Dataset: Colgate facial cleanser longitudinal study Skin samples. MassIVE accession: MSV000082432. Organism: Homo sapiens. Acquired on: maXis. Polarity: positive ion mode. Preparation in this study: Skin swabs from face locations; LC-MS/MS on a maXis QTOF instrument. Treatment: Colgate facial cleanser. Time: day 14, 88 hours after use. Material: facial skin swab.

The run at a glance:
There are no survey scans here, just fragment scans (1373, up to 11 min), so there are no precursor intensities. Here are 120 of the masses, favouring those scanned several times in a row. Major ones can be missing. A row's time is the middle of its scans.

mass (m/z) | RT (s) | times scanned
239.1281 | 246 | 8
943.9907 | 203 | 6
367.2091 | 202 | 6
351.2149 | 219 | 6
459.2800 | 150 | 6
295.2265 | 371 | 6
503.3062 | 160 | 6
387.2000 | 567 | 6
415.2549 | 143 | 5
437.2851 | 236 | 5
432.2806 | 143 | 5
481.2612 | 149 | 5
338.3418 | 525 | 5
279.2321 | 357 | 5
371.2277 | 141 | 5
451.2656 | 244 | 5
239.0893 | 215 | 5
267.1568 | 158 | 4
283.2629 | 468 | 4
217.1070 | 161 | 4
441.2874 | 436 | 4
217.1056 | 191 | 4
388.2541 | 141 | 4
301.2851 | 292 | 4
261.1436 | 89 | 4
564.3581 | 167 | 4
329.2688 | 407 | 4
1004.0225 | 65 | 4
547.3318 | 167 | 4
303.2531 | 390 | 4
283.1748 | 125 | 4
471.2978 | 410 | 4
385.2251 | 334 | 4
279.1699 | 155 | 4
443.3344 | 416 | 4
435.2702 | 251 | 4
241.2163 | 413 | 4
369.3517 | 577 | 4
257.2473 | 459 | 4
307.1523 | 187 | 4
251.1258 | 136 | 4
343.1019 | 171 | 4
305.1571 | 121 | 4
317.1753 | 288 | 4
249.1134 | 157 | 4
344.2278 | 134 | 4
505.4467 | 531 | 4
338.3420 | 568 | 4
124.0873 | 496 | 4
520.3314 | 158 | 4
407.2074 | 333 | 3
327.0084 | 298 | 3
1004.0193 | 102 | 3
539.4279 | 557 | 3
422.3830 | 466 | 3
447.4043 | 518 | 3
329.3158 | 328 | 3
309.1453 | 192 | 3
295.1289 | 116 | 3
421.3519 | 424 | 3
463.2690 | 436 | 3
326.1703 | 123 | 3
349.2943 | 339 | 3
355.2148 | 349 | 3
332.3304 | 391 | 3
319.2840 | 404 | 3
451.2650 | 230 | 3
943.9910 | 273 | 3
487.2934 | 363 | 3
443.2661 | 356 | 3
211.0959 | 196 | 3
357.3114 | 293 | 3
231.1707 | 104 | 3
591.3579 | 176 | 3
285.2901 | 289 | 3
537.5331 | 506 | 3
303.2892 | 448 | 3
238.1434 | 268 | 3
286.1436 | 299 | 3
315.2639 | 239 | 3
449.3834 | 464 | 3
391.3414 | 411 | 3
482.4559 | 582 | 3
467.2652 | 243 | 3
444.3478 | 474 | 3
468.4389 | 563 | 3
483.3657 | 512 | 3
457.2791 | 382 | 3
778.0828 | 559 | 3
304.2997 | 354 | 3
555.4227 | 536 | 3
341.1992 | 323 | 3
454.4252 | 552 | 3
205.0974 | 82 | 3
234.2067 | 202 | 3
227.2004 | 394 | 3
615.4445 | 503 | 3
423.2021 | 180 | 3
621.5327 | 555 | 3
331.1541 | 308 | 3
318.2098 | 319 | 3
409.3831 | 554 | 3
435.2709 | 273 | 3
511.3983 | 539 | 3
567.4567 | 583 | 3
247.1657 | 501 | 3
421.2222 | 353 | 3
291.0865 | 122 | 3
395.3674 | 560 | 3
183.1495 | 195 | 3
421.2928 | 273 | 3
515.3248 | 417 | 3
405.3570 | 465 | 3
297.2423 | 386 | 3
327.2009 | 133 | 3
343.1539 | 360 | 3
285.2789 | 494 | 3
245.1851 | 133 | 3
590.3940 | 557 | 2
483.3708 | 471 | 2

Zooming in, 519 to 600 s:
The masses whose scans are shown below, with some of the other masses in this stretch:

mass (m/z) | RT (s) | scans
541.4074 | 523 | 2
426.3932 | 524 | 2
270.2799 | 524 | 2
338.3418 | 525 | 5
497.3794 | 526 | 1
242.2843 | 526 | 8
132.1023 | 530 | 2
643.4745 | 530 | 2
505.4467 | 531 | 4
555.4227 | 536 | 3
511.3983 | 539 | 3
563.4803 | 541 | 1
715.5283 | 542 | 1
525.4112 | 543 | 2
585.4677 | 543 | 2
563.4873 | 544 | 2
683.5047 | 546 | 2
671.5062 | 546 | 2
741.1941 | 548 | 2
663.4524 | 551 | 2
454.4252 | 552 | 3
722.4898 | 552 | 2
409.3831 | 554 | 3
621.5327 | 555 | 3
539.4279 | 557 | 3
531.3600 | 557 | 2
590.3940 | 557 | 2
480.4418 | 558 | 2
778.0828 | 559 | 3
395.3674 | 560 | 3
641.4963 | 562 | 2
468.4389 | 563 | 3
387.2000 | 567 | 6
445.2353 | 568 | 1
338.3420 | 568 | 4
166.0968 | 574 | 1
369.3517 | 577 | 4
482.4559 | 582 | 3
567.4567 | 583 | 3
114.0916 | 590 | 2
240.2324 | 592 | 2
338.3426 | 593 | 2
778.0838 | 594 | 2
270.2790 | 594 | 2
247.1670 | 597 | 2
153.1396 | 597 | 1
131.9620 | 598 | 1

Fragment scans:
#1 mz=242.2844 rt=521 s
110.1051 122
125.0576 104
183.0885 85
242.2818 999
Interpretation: Ion formula probably C16H36N+.

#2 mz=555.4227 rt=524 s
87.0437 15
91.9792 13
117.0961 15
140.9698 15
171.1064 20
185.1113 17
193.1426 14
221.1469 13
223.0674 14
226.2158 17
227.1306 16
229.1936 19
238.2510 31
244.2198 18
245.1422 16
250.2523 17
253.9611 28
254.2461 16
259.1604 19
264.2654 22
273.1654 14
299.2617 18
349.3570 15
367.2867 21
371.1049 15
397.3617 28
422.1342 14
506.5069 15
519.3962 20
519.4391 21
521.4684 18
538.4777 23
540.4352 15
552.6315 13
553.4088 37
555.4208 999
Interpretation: Ion formula probably C30H60NaO7+. Another ion of the same compound would help confirm this.

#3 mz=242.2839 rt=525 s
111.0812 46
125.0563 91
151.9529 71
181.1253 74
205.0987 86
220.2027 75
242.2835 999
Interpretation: The ion is C16H36N+.

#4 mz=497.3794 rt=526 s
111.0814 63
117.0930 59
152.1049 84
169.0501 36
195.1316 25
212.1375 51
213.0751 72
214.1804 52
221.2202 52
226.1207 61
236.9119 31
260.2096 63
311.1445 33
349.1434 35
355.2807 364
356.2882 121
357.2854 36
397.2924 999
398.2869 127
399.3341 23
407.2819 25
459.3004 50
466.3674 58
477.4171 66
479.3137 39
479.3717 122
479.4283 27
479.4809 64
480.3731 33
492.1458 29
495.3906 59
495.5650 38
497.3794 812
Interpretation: Losses from the precursor: H2O to 479.3717. By mass alone: 111.0814 C7H11O+. No confident formula. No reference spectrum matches.

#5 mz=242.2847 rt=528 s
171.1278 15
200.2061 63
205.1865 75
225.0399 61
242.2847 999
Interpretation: Ion formula probably C16H36N+.

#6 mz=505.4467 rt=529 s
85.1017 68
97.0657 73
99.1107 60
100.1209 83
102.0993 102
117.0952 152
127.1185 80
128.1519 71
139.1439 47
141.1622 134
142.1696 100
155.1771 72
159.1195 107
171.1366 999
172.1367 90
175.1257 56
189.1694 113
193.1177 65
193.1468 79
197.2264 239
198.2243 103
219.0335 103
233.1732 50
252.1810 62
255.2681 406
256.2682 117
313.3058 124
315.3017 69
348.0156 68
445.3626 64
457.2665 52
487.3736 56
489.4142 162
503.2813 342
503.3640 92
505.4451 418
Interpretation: Likely formula C29H60O6 ([M+H]+, ion C29H61O6+). This scan alone may not settle the call. Confidence 0.79.
Peak formulas, by exact mass:
- 85.1017 C6H13+
- 97.0657 C6H9O+
- 141.1622 C10H21+
- 171.1366 C10H19O2+
- 197.2264 C14H29+
- 233.1732 C12H25O4+
- 255.2681 C17H35O+
- 489.4142 C28H57O6+ loss of CH4
- 505.4451 C29H61O6+ precursor
Ranked candidates for C29H60O6 [M+H]+:
- 15% CCCCCCCCCCCCCCOCC(C)OCC(C)OCC(C)OCC(C)OCC(C)O (in silico)
- 85% other

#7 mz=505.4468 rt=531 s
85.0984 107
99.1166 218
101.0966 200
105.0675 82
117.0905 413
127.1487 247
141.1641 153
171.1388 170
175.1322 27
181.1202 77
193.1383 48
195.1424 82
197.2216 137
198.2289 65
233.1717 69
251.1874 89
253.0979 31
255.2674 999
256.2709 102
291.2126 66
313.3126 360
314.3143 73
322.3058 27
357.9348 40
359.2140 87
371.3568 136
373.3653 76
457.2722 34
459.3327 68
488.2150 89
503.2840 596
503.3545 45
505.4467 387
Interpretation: Likely formula C29H60O6 ([M+H]+, ion C29H61O6+). This scan alone may not settle the call. Confidence 0.80.
Peak formulas, by exact mass:
- 99.1166 C7H15+
- 101.0966 C6H13O+
- 117.0905 C6H13O2+
- 127.1487 C9H19+
- 141.1641 C10H21+
- 171.1388 C10H19O2+
- 255.2674 C17H35O+
- 373.3653 C23H49O3+
- 505.4467 C29H61O6+ precursor
Ranked candidates for C29H60O6 [M+H]+:
- 15% CCCCCCCCCCCCCCOCC(C)OCC(C)OCC(C)OCC(C)OCC(C)O (in silico)
- 85% other

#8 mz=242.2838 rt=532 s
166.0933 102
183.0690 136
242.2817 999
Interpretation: The ion is C16H36N+. This scan alone may not settle the call.

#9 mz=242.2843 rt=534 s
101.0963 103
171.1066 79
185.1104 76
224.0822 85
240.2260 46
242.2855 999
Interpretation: The ion is C16H36N+.

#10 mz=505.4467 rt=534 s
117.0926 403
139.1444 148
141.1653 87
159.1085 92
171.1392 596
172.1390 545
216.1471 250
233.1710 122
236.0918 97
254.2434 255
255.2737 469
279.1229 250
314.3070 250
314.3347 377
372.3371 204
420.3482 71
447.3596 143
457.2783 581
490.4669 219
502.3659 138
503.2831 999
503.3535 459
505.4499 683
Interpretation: Ion formula probably C29H61O6+. This scan alone may not settle the call. Much of the strong signal is not assigned to this ion.

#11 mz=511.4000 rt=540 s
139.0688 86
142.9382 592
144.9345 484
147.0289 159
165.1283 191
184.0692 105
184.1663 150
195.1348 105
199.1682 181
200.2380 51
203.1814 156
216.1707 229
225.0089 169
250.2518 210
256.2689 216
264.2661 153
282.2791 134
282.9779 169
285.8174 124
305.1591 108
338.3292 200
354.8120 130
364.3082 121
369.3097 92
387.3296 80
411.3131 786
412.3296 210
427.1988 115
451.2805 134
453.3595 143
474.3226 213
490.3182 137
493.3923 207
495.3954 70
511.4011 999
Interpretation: Losses from the precursor: H2O to 493.3923. By mass alone: 165.1283 C11H17O+. No confident formula. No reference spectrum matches.

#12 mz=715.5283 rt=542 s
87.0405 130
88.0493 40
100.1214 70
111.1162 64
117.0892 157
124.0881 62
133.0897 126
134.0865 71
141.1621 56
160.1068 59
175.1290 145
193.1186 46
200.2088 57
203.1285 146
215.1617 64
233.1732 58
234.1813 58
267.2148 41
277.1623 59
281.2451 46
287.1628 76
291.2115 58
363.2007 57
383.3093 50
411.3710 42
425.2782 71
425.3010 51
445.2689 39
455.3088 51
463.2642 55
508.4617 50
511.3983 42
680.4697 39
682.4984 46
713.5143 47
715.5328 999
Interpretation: By mass alone: 160.1068 C6H14N3O2+, 111.1162 C8H15+. No confident formula. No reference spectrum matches.

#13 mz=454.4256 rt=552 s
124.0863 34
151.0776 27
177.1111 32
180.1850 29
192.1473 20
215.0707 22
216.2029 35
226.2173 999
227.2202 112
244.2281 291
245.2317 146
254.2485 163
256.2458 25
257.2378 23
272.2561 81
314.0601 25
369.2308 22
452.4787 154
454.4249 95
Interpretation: Likely formula C28H55NO3 ([M+H]+, ion C28H56NO3+). Confidence 0.98. Likely class: Fatty Acyls.
Peak formulas, by exact mass:
- 226.2173 C14H28NO+
- 244.2281 C14H30NO2+
- 254.2485 C16H32NO+
- 272.2561 C16H34NO2+
- 454.4249 C28H56NO3+ precursor
Ranked candidates for C28H55NO3 [M+H]+:
- 16% CCCCCCCCCCCCCC(=O)OCCNC(=O)CCCCCCCCCCC (in silico)
- 4% N-dodecanoyl-N-(2-hydroxyethyl)tetradecanamide, CCCCCCCCCCCCCC(=O)N(CCO)C(=O)CCCCCCCCCCC
- 80% other

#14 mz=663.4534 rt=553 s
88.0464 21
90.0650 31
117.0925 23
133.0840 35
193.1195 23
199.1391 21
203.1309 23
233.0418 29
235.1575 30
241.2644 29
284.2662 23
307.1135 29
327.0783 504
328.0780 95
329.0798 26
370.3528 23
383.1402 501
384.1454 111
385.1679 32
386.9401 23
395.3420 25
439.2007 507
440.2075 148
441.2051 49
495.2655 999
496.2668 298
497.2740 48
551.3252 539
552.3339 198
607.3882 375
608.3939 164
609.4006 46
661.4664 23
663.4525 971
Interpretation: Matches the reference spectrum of Tris(2,4-di-tert-butylphenyl)phosphate. Formula C42H63O4P, ion [M+H]+, structure C(C)(C)(C)c1ccc(OP(=O)(Oc2ccc(C(C)(C)C)cc2C(C)(C)C)Oc2ccc(C(C)(C)C)cc2C(C)(C)C)c(C(C)(C)C)c1.
Peak formulas, by exact mass:
- 383.1402 C22H24O4P+
- 439.2007 C26H32O4P+
- 495.2655 C30H40O4P+
- 551.3252 C34H48O4P+
- 607.3882 C38H56O4P+ loss of C4H8
- 663.4525 C42H64O4P+ precursor

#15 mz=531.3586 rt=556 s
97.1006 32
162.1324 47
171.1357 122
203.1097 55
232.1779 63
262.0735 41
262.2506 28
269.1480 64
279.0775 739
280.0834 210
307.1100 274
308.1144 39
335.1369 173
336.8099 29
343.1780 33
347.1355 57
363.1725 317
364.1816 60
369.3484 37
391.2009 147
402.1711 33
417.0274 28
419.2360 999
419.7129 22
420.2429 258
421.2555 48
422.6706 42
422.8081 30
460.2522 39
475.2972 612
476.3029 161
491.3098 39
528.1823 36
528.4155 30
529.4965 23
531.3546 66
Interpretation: Likely formula C32H51O4P ([M+H]+, ion C32H52O4P+). Confidence 0.94.
Peak formulas, by exact mass:
- 279.0775 C14H16O4P+
- 307.1100 C16H20O4P+
- 363.1725 C20H28O4P+
- 391.2009 C22H32O4P+
- 419.2360 C24H36O4P+
- 475.2972 C28H44O4P+ loss of C4H8
- 531.3546 C32H52O4P+ precursor
Ranked candidates for C32H51O4P [M+H]+:
- 9% CCOP(=O)(Oc1c(C(C)(C)C)cc(C)cc1C(C)(C)C)Oc1c(C(C)(C)C)cc(C)cc1C(C)(C)C (in silico)
- 8% bis(2,4-ditert-butyl-6-methylphenyl) ethyl phosphate, CCOP(=O)(Oc1c(C)cc(C(C)(C)C)cc1C(C)(C)C)Oc1c(C)cc(C(C)(C)C)cc1C(C)(C)C
- 83% other

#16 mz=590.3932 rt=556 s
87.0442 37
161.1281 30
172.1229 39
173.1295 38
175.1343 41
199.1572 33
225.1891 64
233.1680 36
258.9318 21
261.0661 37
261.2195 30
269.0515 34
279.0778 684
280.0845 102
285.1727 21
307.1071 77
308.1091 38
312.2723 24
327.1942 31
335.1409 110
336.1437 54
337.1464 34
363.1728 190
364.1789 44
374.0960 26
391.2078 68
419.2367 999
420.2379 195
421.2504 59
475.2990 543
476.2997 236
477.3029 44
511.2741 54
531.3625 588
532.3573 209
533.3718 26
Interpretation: Ion formula probably C34H57NO5P+. Confidence 0.53.
Peak formulas, by exact mass:
- 307.1071 C16H20O4P+
- 335.1409 C18H24O4P+
- 363.1728 C20H28O4P+
- 419.2367 C24H36O4P+
- 421.2504 C24H38O4P+
- 531.3625 C32H52O4P+ loss of C2H5NO
- 532.3573 C31H51NO4P+ loss of C3H6O

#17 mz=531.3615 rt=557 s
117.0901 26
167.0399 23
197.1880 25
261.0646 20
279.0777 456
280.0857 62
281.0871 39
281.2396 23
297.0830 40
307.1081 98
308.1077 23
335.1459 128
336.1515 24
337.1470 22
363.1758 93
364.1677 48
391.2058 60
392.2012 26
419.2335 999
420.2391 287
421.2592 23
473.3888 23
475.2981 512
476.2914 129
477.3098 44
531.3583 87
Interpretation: Likely formula C32H51O4P ([M+H]+, ion C32H52O4P+). Confidence 0.95.
Peak formulas, by exact mass:
- 307.1081 C16H20O4P+
- 391.2058 C22H32O4P+
- 419.2335 C24H36O4P+
- 475.2981 C28H44O4P+ loss of C4H8
- 477.3098 C28H46O4P+ loss of C4H6
- 531.3583 C32H52O4P+ precursor
Ranked candidates for C32H51O4P [M+H]+:
- 9% CCOP(=O)(Oc1c(C(C)(C)C)cc(C)cc1C(C)(C)C)Oc1c(C(C)(C)C)cc(C)cc1C(C)(C)C (in silico)
- 8% bis(2,4-ditert-butyl-6-methylphenyl) ethyl phosphate, CCOP(=O)(Oc1c(C)cc(C(C)(C)C)cc1C(C)(C)C)Oc1c(C)cc(C(C)(C)C)cc1C(C)(C)C
- 83% other

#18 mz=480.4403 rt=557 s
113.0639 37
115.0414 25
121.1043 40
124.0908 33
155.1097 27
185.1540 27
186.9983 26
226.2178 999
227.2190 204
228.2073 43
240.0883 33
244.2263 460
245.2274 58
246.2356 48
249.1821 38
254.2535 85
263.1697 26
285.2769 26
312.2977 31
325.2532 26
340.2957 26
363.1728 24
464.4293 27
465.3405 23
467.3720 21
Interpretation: The ion is C30H58NO3+. Confidence 0.98.
Peak formulas, by exact mass:
- 226.2178 C14H28NO+
- 244.2263 C14H30NO2+

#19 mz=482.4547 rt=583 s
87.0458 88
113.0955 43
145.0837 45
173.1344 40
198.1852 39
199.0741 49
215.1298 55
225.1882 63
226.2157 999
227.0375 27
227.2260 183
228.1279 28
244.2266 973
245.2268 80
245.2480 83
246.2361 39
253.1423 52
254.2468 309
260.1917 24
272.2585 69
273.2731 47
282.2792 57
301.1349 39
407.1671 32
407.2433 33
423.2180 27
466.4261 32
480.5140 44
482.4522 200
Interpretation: Likely formula C30H59NO3 ([M+H]+, ion C30H60NO3+). Confidence 0.91.
Peak formulas, by exact mass:
- 113.0955 C7H13O+
- 226.2157 C14H28NO+
- 244.2266 C14H30NO2+
- 245.2268 C18H29+
- 245.2480 C15H33O2+
- 254.2468 C16H32NO+
- 272.2585 C16H34NO2+
- 282.2792 C18H36NO+
- 482.4522 C30H60NO3+ precursor

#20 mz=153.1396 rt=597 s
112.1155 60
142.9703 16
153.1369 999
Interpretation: Ion formula probably C9H17N2+. This scan alone may not settle the call.

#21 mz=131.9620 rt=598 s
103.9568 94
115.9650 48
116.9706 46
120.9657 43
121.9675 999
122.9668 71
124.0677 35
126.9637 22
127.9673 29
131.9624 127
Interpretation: Reads as inorganic or metal-containing ion. Confidence 0.80.

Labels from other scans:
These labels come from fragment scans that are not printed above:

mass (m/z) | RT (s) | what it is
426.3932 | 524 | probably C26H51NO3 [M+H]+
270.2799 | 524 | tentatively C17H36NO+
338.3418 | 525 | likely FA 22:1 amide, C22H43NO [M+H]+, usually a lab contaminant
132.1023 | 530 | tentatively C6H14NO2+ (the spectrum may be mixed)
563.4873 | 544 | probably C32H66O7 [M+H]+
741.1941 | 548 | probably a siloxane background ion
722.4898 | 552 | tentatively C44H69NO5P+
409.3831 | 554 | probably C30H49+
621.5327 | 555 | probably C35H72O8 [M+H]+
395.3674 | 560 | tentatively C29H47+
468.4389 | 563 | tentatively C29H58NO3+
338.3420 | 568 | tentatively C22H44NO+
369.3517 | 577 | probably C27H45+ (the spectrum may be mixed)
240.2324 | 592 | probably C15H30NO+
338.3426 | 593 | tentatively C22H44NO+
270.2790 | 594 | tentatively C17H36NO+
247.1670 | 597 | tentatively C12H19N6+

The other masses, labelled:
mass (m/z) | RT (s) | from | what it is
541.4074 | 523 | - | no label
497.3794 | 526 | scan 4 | no label
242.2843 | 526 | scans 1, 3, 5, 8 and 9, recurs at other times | tentatively C16H36N+ (perhaps background, or a peak's tail)
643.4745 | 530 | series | likely an ethoxylated polymer, in a series with steps of C2H4O
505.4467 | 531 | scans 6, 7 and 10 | probably C29H60O6 [M+H]+
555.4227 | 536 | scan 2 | tentatively C30H60NaO7+, in a PEG-type series, so probably a contaminant
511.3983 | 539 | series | likely an ethoxylated polymer, in a series with steps of C2H4O
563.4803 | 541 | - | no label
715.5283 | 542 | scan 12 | no label
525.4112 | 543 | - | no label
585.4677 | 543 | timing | probably [M+Na]+ of the molecule that gives 563.4873 (C32H66O7)
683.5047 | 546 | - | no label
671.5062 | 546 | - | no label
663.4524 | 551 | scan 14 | putatively Tris(2,4-di-tert-butylphenyl)phosphate, C42H63O4P [M+H]+, usually a lab contaminant
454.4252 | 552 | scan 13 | probably C28H55NO3 [M+H]+
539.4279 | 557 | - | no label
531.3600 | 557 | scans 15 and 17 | probably C32H51O4P [M+H]+
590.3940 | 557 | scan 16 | tentatively C34H57NO5P+
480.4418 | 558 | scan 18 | C30H58NO3+
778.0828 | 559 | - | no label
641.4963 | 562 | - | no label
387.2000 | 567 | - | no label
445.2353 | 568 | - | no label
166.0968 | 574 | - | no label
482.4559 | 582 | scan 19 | probably C30H59NO3 [M+H]+
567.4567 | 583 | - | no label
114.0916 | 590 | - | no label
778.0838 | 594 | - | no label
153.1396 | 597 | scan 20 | tentatively C9H17N2+
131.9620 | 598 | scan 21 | probably an inorganic or metal-containing ion

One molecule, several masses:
- At 544 s, 2 masses probably come from one molecule, C32H66O7: 563.4873 [M+H]+ and 585.4677 [M+Na]+.